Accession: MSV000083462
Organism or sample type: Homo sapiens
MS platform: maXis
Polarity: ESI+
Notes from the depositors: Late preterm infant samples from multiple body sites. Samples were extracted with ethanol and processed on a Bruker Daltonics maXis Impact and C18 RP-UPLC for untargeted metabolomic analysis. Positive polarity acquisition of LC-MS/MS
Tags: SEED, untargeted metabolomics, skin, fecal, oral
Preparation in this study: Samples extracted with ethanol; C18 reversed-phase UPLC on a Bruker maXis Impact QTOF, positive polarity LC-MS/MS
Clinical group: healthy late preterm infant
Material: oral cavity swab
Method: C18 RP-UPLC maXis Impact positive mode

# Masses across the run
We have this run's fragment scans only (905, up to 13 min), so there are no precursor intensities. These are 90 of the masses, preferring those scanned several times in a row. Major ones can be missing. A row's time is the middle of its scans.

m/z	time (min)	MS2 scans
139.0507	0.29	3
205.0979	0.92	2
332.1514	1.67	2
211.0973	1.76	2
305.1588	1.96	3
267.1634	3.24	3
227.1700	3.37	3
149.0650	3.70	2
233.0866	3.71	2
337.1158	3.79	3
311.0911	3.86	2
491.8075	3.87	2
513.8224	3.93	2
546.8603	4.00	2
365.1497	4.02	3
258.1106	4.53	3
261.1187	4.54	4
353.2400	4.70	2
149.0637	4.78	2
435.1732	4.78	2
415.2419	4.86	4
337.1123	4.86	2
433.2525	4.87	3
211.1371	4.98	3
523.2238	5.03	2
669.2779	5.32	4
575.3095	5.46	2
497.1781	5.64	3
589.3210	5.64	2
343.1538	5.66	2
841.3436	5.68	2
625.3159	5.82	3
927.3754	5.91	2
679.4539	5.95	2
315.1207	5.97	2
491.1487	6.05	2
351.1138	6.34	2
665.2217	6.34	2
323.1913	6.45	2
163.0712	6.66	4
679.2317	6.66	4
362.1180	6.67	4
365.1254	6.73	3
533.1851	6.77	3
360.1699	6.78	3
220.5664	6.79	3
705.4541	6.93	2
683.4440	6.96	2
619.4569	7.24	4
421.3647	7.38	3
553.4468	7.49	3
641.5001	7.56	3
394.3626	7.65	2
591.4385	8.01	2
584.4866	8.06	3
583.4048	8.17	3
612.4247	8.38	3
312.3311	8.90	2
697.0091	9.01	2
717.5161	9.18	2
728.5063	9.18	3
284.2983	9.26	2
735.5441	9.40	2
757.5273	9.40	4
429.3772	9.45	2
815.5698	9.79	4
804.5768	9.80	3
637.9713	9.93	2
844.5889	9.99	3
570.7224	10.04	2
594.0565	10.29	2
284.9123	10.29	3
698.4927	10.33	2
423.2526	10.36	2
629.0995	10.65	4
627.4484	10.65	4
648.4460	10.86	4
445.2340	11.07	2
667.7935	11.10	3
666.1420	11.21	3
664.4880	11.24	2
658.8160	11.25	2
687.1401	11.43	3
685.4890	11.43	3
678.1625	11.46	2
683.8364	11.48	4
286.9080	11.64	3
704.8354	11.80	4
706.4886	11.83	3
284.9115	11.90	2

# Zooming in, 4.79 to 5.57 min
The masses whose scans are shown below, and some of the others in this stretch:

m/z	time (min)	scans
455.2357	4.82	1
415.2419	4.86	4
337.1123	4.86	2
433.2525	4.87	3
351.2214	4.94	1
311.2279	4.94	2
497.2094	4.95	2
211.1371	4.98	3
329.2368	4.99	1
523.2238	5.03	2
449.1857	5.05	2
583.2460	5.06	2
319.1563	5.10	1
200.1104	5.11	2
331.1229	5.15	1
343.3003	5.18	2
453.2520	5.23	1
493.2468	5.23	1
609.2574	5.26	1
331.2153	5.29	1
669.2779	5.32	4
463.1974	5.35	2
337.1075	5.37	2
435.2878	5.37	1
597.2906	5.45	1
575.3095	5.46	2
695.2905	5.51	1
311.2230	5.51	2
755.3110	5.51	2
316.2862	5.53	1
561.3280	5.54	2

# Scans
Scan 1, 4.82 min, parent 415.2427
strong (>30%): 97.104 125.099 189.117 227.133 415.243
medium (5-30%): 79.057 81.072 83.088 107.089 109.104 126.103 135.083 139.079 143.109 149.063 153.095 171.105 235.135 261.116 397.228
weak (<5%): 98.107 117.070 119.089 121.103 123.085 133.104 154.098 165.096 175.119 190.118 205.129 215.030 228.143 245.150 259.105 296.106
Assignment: Low-mass fragments fit 83.088 C6H11+, 81.072 C6H9+.

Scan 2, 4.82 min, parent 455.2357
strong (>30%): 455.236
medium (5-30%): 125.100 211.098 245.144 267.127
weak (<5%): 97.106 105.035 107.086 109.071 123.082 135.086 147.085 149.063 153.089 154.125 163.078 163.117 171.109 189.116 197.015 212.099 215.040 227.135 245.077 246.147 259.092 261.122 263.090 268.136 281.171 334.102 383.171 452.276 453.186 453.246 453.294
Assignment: Low-mass fragments fit 123.082 C8H11O+, 107.086 C8H11+.

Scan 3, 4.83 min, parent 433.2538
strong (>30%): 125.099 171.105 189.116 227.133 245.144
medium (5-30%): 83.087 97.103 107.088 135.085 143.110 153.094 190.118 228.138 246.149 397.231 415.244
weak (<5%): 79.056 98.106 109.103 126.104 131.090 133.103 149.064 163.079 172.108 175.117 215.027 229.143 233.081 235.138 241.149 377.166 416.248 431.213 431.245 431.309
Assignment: Precursor loses H2O to 415.244, 2 H2O to 397.231. Low-mass fragments fit 83.087 C6H11+.

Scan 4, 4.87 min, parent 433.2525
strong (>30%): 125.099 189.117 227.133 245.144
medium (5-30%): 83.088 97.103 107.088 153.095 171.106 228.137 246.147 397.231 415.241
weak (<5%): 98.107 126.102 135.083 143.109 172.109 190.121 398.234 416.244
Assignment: Precursor loses H2O to 415.241, 2 H2O to 397.231.

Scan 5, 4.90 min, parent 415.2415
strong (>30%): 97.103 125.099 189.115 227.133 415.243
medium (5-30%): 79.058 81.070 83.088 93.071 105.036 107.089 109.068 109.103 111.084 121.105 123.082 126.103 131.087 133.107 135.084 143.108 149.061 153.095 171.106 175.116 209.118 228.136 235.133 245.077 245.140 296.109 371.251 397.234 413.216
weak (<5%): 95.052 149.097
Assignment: Low-mass fragments fit 143.108 C8H15O2+, 97.103 C7H13+, 93.071 C7H9+, 83.088 C6H11+.

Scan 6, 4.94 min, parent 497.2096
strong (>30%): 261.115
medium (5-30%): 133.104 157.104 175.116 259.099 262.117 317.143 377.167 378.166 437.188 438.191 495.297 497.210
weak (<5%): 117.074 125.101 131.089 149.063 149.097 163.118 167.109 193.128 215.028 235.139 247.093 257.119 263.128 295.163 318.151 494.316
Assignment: Precursor loses C2H4O2 to 437.188. Candidate ion formulas, none certain: C27H33N2O5S+ 0.09.

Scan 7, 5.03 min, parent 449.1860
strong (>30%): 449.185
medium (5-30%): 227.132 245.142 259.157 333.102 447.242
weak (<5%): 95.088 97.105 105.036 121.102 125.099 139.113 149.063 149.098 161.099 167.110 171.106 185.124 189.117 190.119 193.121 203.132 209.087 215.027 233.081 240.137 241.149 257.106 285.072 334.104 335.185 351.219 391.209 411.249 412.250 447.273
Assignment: Low-mass fragments fit 121.102 C9H13+.

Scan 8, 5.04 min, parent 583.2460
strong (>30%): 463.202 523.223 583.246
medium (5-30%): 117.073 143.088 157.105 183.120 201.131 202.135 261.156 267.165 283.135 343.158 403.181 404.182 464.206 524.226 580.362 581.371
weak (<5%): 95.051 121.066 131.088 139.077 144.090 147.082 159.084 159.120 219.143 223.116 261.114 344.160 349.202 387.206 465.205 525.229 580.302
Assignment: Ion formula probably C28H39O13+. A better scan would help confirm this. Confidence 0.56.
Assigned peaks:
  583.246 C28H39O13+ precursor
  523.223 C26H35O11+
  463.202 C24H31O9+
  283.135 C18H19O3+
  147.082 C10H11O+
  131.088 C10H11+
  95.051 C6H7O+

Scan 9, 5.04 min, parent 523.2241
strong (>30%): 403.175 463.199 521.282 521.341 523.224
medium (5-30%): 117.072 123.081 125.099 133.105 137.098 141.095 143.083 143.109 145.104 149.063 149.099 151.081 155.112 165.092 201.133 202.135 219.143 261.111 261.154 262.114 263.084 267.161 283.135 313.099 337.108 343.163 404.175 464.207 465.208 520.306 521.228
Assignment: Precursor loses C2H4O2 to 463.199, C6H12O6 to 343.163. Low-mass fragments fit 143.109 C8H15O2+, 137.098 C9H13O+.

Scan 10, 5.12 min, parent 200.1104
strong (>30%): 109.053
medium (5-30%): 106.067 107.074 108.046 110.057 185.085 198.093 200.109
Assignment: Candidate ion formulas, none certain: C10H18NOS+ 0.65.

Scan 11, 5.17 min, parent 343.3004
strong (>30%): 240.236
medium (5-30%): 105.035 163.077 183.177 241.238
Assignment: The ion is C19H39N2O3+. Some main peaks are unassigned, so the spectrum may be mixed.

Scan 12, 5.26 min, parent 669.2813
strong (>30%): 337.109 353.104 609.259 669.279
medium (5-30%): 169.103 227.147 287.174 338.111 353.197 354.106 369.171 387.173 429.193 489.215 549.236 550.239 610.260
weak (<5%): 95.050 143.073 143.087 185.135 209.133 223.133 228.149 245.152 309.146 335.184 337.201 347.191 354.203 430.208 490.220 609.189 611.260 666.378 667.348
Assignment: Ion formula probably C30H46NaO15+. Confidence 0.69.
Assigned peaks:
  669.279 C30H46NaO15+ precursor
  369.171 C20H26NaO5+
  209.133 C16H17+
  169.103 C13H13+
  143.087 C11H11+

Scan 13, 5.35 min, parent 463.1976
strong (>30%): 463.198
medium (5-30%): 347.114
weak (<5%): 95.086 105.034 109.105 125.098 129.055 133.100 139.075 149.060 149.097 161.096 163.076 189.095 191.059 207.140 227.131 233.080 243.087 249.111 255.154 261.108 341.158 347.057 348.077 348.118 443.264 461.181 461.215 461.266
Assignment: Ion C22H32NaO9+, likely [M+Na]+ of C22H32O9; structure open. A better scan would help confirm this. Confidence 0.82.
Assigned peaks:
  463.198 C22H32NaO9+ precursor
  347.114 C16H20NaO7+
  227.131 C12H19O4+
  149.097 C10H13O+
  149.060 C9H9O2+
  125.098 C8H13O+

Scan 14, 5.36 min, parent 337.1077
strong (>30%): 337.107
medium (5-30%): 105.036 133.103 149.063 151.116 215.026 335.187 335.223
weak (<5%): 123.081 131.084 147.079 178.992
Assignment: Ion formula probably C18H18NaO5+. A better scan would help confirm this.

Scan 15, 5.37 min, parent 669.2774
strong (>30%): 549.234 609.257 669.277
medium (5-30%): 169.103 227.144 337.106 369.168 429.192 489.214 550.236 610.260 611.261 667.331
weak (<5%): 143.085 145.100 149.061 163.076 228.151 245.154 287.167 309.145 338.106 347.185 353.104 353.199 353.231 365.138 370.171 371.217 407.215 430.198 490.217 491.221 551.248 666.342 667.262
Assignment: Ion formula probably C30H46NaO15+. Confidence 0.69.
Assigned peaks:
  669.277 C30H46NaO15+ precursor
  489.214 C24H34NaO9+
  429.192 C22H30NaO7+
  407.215 C24H32NaO4+
  371.217 C21H32NaO4+
  369.168 C20H26NaO5+
  353.199 C19H29O6+
  287.167 C18H23O3+
  169.103 C13H13+

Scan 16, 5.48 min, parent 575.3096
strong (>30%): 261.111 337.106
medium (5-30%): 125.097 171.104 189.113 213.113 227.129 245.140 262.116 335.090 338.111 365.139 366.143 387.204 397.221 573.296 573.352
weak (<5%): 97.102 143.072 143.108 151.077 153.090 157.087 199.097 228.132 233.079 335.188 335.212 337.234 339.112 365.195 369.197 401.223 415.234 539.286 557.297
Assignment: Ion formula probably C28H47O12+. A better scan would help confirm this. Some main peaks are unassigned, so the spectrum may be mixed.

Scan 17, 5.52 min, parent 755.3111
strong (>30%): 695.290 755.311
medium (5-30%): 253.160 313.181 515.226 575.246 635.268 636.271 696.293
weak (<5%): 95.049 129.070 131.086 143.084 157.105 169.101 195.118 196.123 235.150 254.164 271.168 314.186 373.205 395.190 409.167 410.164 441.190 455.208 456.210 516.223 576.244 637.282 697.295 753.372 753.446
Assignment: Ion formula probably C34H52NaO17+. Confidence 0.67.
Assigned peaks:
  755.311 C34H52NaO17+ precursor
  695.290 C32H48NaO15+
  575.246 C28H40NaO11+
  515.226 C26H36NaO9+
  195.118 C15H15+

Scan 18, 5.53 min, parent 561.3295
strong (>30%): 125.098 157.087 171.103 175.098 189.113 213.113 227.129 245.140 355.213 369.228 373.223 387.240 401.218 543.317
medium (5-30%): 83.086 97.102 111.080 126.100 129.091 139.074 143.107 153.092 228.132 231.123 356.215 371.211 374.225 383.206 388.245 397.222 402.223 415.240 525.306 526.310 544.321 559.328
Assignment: Precursor loses H2O to 543.317, 2 H2O to 525.306. Candidate ion formulas, none certain: C28H49O11+ 0.59; C29H45N4O7+ 0.13. The first would be C28H48O11 as [M+H]+. Under C28H49O11+: peaks explained: 543.317 C28H47O10+, 525.306 C28H45O9+, 401.218 C20H33O8+, 397.222 C21H33O7+, 387.240 C20H35O7+, 383.206 C20H31O7+, 373.223 C19H33O7+, 371.211 C19H31O7+, 369.228 C20H33O6+, 355.213 C19H31O6+, 245.140 C12H21O5+, 231.123 C11H19O5+, 227.129 C12H19O4+, 213.113 C11H17O4+, 189.113 C9H17O4+, 175.098 C8H15O4+, 171.103 C9H15O3+, 157.087 C8H13O3+, 153.092 C9H13O2+, 143.107 C8H15O2+, 129.091 C7H13O2+, 125.098 C8H13O+, 111.080 C7H11O+, 97.102 C7H13+, 83.086 C6H11+.

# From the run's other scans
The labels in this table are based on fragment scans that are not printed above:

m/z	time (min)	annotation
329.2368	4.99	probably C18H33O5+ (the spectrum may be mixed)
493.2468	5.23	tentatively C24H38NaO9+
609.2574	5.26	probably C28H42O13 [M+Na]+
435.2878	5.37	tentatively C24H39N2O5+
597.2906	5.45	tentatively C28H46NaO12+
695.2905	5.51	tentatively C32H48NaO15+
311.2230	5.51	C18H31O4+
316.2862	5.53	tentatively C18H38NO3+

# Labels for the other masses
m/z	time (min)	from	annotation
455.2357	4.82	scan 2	not assigned
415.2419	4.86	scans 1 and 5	not assigned
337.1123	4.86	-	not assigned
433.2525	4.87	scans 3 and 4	not assigned
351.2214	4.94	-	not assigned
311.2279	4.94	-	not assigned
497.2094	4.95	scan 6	not assigned
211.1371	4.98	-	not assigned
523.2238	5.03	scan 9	not assigned
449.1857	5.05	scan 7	not assigned
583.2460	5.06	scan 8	tentatively C28H39O13+
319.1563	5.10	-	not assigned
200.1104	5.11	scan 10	not assigned
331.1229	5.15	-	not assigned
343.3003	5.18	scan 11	probably C19H39N2O3+ (the spectrum may be mixed)
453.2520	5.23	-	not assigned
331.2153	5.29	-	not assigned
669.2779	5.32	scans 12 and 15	tentatively C30H46NaO15+
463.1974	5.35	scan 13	probably C22H32O9 [M+Na]+
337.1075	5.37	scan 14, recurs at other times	tentatively C18H18NaO5+ (perhaps background, or a peak's tail)
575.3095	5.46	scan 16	tentatively C28H47O12+ (the spectrum may be mixed)
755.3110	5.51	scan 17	tentatively C34H52NaO17+
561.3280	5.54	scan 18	not assigned